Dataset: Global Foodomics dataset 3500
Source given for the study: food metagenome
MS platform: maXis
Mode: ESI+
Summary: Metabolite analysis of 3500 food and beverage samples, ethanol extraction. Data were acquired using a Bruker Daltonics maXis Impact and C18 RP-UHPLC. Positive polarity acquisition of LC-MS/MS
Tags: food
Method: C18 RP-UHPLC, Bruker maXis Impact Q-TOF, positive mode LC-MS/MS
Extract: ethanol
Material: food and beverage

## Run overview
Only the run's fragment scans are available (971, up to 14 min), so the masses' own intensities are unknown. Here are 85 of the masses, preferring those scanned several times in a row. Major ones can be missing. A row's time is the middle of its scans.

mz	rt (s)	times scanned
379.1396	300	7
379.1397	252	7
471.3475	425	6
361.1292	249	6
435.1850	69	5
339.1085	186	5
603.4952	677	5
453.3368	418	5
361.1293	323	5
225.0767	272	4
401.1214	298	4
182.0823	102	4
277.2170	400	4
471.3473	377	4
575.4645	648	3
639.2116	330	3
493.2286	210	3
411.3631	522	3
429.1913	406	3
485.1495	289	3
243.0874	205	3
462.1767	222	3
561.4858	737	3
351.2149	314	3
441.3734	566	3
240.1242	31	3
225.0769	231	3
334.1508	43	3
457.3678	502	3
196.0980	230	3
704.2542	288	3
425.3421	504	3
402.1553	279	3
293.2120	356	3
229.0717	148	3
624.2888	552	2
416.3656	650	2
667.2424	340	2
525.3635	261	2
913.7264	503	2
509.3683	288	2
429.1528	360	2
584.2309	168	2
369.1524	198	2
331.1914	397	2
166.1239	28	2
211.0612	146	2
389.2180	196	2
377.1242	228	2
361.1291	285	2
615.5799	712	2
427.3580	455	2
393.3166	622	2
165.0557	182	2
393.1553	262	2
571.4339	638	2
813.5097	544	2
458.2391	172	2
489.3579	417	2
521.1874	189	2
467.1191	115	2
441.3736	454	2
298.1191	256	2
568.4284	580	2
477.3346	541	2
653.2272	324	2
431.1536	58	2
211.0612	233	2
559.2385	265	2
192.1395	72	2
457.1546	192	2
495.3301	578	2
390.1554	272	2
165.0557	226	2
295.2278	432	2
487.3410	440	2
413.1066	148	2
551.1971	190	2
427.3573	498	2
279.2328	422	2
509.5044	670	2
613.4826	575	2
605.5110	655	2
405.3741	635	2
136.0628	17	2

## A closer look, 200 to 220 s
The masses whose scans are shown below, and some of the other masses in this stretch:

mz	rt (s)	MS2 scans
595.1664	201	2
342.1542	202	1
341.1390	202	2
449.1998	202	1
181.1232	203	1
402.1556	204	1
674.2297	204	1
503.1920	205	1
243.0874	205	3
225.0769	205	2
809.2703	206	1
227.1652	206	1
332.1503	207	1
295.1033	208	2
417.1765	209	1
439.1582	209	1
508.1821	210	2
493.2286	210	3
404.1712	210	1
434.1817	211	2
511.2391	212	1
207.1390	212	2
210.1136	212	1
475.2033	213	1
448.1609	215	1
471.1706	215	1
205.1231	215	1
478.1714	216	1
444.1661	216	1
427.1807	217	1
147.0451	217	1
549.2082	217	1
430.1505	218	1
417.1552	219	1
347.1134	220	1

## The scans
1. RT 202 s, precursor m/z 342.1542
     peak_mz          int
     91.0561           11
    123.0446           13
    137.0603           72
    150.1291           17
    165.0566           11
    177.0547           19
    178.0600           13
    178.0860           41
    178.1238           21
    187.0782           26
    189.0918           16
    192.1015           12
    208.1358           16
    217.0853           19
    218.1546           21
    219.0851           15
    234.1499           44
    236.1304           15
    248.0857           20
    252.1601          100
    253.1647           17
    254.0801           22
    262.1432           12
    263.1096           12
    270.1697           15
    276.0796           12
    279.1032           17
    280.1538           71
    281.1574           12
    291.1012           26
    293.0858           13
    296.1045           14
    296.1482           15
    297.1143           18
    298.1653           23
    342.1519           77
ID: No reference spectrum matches. Formula candidates: C16H24NO7+ 0.28. Precursor loses CO2 to 298.1653. By mass alone: 150.1291 C10H16N+.

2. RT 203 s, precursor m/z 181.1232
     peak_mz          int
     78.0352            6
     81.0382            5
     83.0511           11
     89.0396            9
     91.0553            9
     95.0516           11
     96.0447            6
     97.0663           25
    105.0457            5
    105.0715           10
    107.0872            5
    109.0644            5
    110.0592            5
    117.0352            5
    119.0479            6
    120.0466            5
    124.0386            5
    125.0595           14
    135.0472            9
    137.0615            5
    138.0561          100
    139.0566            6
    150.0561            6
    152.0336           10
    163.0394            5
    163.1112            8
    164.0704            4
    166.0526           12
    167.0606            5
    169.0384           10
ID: Tentative composition C11H17O2+. Some main peaks are unassigned, so the spectrum may be mixed.

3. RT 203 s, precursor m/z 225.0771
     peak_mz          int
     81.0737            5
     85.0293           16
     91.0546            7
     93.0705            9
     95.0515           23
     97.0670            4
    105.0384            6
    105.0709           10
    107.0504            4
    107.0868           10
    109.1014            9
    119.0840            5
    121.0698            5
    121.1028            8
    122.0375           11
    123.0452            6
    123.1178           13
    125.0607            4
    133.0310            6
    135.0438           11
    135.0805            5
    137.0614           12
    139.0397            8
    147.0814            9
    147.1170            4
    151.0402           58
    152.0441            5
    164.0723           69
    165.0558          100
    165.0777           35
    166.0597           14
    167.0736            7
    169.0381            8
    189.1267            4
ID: Tentative composition C11H13O5+. Confidence 0.54.
Annotated peaks: 85.0293 = C4H5O2+ | 91.0546 = C7H7+ | 93.0705 = C7H9+ | 105.0709 = C8H9+ | 107.0504 = C7H7O+ | 107.0868 = C8H11+ | 109.1014 = C8H13+ | 122.0375 = C7H6O2+• | 123.0452 = C7H7O2+ | 125.0607 = C7H9O2+ | 135.0805 = C9H11O+ | 137.0614 = C8H9O2+ | 139.0397 = C7H7O3+ | 147.0814 = C10H11O+ | 151.0402 = C8H7O3+ | 165.0558 = C9H9O3+

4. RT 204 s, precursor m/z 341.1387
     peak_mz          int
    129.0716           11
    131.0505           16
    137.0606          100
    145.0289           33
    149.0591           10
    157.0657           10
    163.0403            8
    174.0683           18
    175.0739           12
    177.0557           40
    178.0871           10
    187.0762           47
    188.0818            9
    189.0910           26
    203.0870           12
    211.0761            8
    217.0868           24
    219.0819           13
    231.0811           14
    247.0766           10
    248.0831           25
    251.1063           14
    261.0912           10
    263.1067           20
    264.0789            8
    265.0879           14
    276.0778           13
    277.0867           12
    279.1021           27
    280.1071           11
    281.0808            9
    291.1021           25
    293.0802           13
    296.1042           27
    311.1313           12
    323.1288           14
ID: The ion is C20H21O5+. Confidence 1.00.
Annotated peaks: 129.0716 = C10H9+ | 131.0505 = C9H7O+ | 137.0606 = C8H9O2+ | 145.0289 = C9H5O2+ | 157.0657 = C11H9O+ | 163.0403 = C9H7O3+ | 174.0683 = C11H10O2+• | 177.0557 = C10H9O3+ | 187.0762 = C12H11O2+ | 203.0870 = C16H11+ | 211.0761 = C14H11O2+ | 217.0868 = C13H13O3+ | 219.0819 = C16H11O+ | 231.0811 = C17H11O+ | 247.0766 = C17H11O2+ | 265.0879 = C17H13O3+ | 277.0867 = C18H13O3+ | 279.1021 = C18H15O3+ | 291.1021 = C19H15O3+ | 311.1313 = C19H19O4+ | 323.1288 = C20H19O4+

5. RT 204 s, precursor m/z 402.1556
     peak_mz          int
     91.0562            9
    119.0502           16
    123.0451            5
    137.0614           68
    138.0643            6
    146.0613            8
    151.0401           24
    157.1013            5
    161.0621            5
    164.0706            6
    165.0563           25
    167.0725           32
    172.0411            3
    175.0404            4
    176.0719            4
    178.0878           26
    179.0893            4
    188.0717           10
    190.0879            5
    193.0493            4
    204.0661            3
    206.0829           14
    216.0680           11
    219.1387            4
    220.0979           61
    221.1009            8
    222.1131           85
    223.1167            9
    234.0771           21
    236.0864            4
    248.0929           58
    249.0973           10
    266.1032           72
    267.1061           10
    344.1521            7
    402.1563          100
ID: Tentative composition C21H24NO7+. Confidence 0.69.
Annotated peaks: 119.0502 = C8H7O+ | 123.0451 = C7H7O2+ | 137.0614 = C8H9O2+ | 146.0613 = C9H8NO+ | 151.0401 = C8H7O3+ | 157.1013 = C12H13+ | 165.0563 = C9H9O3+ | 175.0404 = C10H7O3+ | 176.0719 = C10H10NO2+ | 178.0878 = C10H12NO2+ | 188.0717 = C11H10NO2+ | 190.0879 = C11H12NO2+ | 206.0829 = C11H12NO3+ | 216.0680 = C12H10NO3+ | 219.1387 = C14H19O2+ | 220.0979 = C12H14NO3+ | 222.1131 = C12H16NO3+ | 234.0771 = C12H12NO4+ | 248.0929 = C13H14NO4+ | 266.1032 = C13H16NO5+ | 344.1521 = C19H22NO5+ | 402.1563 = C21H24NO7+ precursor

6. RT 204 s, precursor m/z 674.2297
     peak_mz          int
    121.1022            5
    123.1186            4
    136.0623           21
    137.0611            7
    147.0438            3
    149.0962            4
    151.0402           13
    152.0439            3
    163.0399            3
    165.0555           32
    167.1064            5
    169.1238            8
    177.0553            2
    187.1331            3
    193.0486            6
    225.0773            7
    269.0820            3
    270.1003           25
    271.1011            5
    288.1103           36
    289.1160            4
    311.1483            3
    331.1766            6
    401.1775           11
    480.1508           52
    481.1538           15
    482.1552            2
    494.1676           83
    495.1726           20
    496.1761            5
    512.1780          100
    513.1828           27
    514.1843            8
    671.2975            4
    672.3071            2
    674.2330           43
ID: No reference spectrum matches. No formula scored well. Precursor loses C6H10O5 to 512.1780, C6H12O6 to 494.1676. By mass alone: 169.1238 C10H17O2+, 137.0611 C8H9O2+.

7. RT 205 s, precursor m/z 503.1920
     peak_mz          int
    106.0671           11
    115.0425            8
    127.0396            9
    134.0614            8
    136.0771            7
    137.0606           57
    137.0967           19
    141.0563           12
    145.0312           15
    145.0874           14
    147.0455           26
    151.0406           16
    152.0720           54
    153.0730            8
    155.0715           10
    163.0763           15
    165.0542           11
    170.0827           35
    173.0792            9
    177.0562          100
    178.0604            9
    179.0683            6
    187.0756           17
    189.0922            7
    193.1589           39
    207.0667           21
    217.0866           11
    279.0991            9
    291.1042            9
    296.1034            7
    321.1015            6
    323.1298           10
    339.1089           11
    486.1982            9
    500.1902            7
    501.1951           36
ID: Tentative composition C26H31O10+. Confidence 0.80.
Annotated peaks: 127.0396 = C6H7O3+ | 137.0606 = C8H9O2+ | 137.0967 = C9H13O+ | 141.0563 = C7H9O3+ | 145.0874 = C7H13O3+ | 147.0455 = C9H7O2+ | 151.0406 = C8H7O3+ | 155.0715 = C8H11O3+ | 163.0763 = C10H11O2+ | 177.0562 = C10H9O3+ | 187.0756 = C12H11O2+ | 189.0922 = C12H13O2+ | 193.1589 = C13H21O+ | 207.0667 = C11H11O4+ | 217.0866 = C13H13O3+ | 291.1042 = C19H15O3+ | 323.1298 = C20H19O4+ | 339.1089 = C16H19O8+

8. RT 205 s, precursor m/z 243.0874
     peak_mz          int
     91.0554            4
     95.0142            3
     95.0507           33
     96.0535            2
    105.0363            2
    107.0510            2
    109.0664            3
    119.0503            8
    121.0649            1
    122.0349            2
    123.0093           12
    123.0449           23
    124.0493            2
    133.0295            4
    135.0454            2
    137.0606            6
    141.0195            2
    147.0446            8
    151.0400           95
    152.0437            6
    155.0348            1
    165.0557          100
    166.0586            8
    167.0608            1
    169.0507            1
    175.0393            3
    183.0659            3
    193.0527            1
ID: C11H15O6+; most likely C11H14O6 as [M+H]+. No structure assigned. Confidence 0.96.
Annotated peaks: 91.0554 = C7H7+ | 95.0507 = C6H7O+ | 119.0503 = C8H7O+ | 123.0449 = C7H7O2+ | 133.0295 = C8H5O2+ | 137.0606 = C8H9O2+ | 147.0446 = C9H7O2+ | 151.0400 = C8H7O3+ | 165.0557 = C9H9O3+

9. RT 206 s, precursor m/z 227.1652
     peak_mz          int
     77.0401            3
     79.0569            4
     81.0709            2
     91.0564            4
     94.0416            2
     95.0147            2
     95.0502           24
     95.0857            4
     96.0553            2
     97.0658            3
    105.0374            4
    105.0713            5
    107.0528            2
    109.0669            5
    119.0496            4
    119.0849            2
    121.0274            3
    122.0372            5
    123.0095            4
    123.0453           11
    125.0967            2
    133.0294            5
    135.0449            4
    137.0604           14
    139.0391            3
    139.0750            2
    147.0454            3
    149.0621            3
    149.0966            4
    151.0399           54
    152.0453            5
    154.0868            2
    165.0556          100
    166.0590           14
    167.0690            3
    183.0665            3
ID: Tentative composition C13H23O3+. Some main peaks are unassigned, so the spectrum may be mixed.

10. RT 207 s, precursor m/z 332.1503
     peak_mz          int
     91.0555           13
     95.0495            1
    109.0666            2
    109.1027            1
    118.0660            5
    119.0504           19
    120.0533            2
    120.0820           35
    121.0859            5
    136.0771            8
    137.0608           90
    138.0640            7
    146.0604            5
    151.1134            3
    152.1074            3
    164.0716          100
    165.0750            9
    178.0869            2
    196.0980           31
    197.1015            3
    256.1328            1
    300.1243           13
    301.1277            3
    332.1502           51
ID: C18H22NO5+; most likely C18H21NO5 as [M+H]+. No structure assigned. Confidence 0.78.
Annotated peaks: 91.0555 = C7H7+ | 118.0660 = C8H8N+ | 119.0504 = C8H7O+ | 120.0820 = C8H10N+ | 136.0771 = C8H10NO+ | 137.0608 = C8H9O2+ | 146.0604 = C9H8NO+ | 164.0716 = C9H10NO2+ | 196.0980 = C10H14NO3+ | 300.1243 = C17H18NO4+ | 332.1502 = C18H22NO5+ precursor

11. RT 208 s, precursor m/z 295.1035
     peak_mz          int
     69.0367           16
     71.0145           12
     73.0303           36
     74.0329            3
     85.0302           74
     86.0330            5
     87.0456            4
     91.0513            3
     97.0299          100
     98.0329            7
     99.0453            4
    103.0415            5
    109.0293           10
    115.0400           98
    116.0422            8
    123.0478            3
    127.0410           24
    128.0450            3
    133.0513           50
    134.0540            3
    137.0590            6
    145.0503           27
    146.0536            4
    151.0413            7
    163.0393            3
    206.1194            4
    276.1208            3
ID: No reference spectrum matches. No formula scored well. Precursor loses C6H10O5 to 133.0513, C6H12O6 to 115.0400. By mass alone: 115.0400 C5H7O3+.

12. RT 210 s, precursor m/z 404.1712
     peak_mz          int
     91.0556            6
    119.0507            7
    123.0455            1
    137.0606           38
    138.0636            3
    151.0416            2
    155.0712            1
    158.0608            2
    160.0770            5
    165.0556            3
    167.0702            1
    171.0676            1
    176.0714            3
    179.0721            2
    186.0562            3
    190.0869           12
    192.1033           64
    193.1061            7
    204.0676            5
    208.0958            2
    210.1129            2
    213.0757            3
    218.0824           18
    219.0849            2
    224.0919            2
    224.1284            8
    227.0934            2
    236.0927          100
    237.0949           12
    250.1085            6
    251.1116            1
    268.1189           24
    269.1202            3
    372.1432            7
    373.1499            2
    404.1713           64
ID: The ion is C21H26NO7+. Confidence 0.99.
Annotated peaks: 91.0556 = C7H7+ | 119.0507 = C8H7O+ | 137.0606 = C8H9O2+ | 160.0770 = C10H10NO+ | 190.0869 = C11H12NO2+ | 192.1033 = C11H14NO2+ | 204.0676 = C11H10NO3+ | 218.0824 = C12H12NO3+ | 224.1284 = C12H18NO3+ | 236.0927 = C12H14NO4+ | 250.1085 = C13H16NO4+ | 268.1189 = C13H18NO5+ | 404.1713 = C21H26NO7+ precursor

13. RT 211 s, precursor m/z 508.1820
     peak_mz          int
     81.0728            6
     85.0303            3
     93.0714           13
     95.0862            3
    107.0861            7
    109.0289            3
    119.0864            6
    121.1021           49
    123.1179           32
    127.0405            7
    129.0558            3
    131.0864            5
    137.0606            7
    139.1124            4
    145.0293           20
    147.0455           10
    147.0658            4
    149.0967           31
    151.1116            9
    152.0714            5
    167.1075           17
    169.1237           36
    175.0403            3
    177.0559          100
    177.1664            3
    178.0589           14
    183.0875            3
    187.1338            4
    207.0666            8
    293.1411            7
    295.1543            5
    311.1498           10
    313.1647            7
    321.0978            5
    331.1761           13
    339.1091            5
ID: Tentative composition C24H30NO11+. Confidence 0.78.
Candidates for C24H26O11 [M+NH4]+, with the chance of each: 15% COc1cc(C=CC(=O)OCC2OC(Oc3ccc(C=O)cc3OC)C(O)C(O)C2O)ccc1O | 85% not listed
Annotated peaks: 93.0714 = C7H9+ | 107.0861 = C8H11+ | 119.0864 = C9H11+ | 121.1021 = C9H13+ | 123.1179 = C9H15+ | 127.0405 = C6H7O3+ | 131.0864 = C10H11+ | 137.0606 = C8H9O2+ | 139.1124 = C9H15O+ | 145.0293 = C9H5O2+ | 147.0455 = C9H7O2+ | 147.0658 = C6H11O4+ | 149.0967 = C10H13O+ | 152.0714 = C8H10NO2+ | 167.1075 = C10H15O2+ | 169.1237 = C10H17O2+ | 177.0559 = C10H9O3+ | 187.1338 = C10H19O3+ | 207.0666 = C11H11O4+ | 293.1411 = C16H21O5+ | 295.1543 = C16H23O5+ | 311.1498 = C16H23O6+ | 321.0978 = C16H17O7+ | 339.1091 = C16H19O8+

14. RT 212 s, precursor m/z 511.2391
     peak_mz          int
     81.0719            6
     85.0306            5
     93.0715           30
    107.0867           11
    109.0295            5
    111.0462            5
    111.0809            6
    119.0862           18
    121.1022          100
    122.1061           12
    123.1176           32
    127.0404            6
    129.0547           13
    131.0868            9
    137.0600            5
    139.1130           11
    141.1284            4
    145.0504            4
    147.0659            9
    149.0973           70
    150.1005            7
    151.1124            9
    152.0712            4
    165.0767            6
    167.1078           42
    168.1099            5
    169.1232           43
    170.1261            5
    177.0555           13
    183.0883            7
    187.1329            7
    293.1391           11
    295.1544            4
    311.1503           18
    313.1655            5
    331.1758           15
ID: C22H39O13+; most likely C22H38O13 as [M+H]+. No structure assigned. Confidence 0.92.
Annotated peaks: 107.0867 = C8H11+ | 109.0295 = C6H5O2+ | 111.0809 = C7H11O+ | 119.0862 = C9H11+ | 121.1022 = C9H13+ | 123.1176 = C9H15+ | 127.0404 = C6H7O3+ | 129.0547 = C6H9O3+ | 131.0868 = C10H11+ | 137.0600 = C8H9O2+ | 139.1130 = C9H15O+ | 147.0659 = C6H11O4+ | 149.0973 = C10H13O+ | 151.1124 = C10H15O+ | 165.0767 = C6H13O5+ | 167.1078 = C10H15O2+ | 169.1232 = C10H17O2+ | 177.0555 = C10H9O3+ | 183.0883 = C6H15O6+ | 313.1655 = C16H25O6+ | 331.1758 = C16H27O7+

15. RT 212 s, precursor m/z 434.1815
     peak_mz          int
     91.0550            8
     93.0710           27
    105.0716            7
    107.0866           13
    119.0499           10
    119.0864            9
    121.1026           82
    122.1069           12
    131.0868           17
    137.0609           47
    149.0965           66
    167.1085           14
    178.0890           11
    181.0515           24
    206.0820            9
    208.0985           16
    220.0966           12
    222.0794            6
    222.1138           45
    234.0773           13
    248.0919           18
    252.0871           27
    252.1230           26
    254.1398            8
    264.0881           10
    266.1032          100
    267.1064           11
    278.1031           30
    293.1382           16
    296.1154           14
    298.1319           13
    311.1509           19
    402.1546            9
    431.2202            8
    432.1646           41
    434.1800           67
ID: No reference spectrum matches. Formula candidates: C22H28NO8+ 0.83. If C22H28NO8+: fragment formulas: 311.1509 C16H23O6+, 298.1319 C14H20NO6+, 296.1154 C14H18NO6+, 278.1031 C14H16NO5+, 266.1032 C13H16NO5+, 264.0881 C13H14NO5+, 254.1398 C13H20NO4+, 252.0871 C12H14NO5+, 234.0773 C12H12NO4+, 222.1138 C12H16NO3+, 208.0985 C11H14NO3+, 206.0820 C11H12NO3+, 181.0515 C9H9O4+, 167.1085 C10H15O2+, 149.0965 C10H13O+, 137.0609 C8H9O2+, 131.0868 C10H11+, 121.1026 C9H13+, 119.0864 C9H11+, 119.0499 C8H7O+, 107.0866 C8H11+, 93.0710 C7H9+, 91.0550 C7H7+.

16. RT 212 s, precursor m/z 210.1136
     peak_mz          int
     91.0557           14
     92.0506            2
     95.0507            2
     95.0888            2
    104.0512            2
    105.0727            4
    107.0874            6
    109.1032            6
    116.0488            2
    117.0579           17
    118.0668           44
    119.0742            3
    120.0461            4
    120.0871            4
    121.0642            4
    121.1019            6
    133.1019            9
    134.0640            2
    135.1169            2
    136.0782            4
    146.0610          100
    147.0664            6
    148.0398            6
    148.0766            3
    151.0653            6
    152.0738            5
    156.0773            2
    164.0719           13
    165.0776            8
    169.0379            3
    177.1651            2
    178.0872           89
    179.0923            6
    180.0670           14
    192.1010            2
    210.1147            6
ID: The ion is C11H16NO3+. Confidence 1.00.
Annotated peaks: 91.0557 = C7H7+ | 117.0579 = C8H7N+• | 118.0668 = C8H8N+ | 121.1019 = C9H13+ | 133.1019 = C10H13+ | 146.0610 = C9H8NO+ | 148.0398 = C8H6NO2+ | 164.0719 = C9H10NO2+ | 178.0872 = C10H12NO2+ | 180.0670 = C9H10NO3+ | 210.1147 = C11H16NO3+ precursor

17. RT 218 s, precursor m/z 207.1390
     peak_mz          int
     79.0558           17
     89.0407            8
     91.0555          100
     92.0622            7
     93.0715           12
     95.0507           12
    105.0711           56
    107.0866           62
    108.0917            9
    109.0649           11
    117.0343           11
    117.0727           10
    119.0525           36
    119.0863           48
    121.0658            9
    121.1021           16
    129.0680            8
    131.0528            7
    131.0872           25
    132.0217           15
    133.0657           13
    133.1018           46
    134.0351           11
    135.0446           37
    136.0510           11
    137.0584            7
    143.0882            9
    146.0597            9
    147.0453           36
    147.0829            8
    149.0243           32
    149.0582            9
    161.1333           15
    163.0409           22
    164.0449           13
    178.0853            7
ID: The ion is C13H19O2+. Confidence 0.99.
Annotated peaks: 91.0555 = C7H7+ | 95.0507 = C6H7O+ | 105.0711 = C8H9+ | 107.0866 = C8H11+ | 109.0649 = C7H9O+ | 119.0863 = C9H11+ | 121.0658 = C8H9O+ | 121.1021 = C9H13+ | 131.0872 = C10H11+ | 133.0657 = C9H9O+ | 133.1018 = C10H13+ | 135.0446 = C8H7O2+ | 161.1333 = C12H17+

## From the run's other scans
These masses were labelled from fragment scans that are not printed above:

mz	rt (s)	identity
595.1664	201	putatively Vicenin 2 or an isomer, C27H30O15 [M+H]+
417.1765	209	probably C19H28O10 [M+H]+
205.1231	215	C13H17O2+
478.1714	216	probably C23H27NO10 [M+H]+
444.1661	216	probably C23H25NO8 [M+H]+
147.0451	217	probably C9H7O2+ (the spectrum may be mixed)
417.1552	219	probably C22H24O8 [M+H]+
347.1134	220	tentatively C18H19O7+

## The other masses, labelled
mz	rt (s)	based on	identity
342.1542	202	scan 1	unknown
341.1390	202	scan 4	C20H21O5+
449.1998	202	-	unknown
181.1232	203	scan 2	tentatively C11H17O2+ (the spectrum may be mixed)
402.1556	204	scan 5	tentatively C21H24NO7+
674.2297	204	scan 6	unknown
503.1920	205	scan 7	tentatively C26H31O10+
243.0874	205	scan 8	probably C11H14O6 [M+H]+
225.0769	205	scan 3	tentatively C11H13O5+
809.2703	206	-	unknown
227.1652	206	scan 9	tentatively C13H23O3+ (the spectrum may be mixed)
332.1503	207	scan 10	probably C18H21NO5 [M+H]+
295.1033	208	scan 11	unknown
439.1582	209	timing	probably [M+Na]+ of the molecule that gives 417.1765 (C19H28O10)
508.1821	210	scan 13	tentatively C24H30NO11+
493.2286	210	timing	probably [M+H-H2O]+ of the molecule that gives 511.2391 (C22H38O13)
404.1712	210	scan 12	C21H26NO7+
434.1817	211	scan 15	unknown
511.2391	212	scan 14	probably C22H38O13 [M+H]+
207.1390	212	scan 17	C13H19O2+
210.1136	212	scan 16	C11H16NO3+
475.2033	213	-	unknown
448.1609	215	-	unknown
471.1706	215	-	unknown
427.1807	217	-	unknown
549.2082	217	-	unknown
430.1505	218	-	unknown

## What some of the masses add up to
- At 209 s, 2 masses probably come from one molecule, C19H28O10: 417.1765 [M+H]+ and 439.1582 [M+Na]+.
- At 212 s, 2 masses probably come from one molecule, C22H38O13: 511.2391 [M+H]+ and 493.2286 [M+H-H2O]+.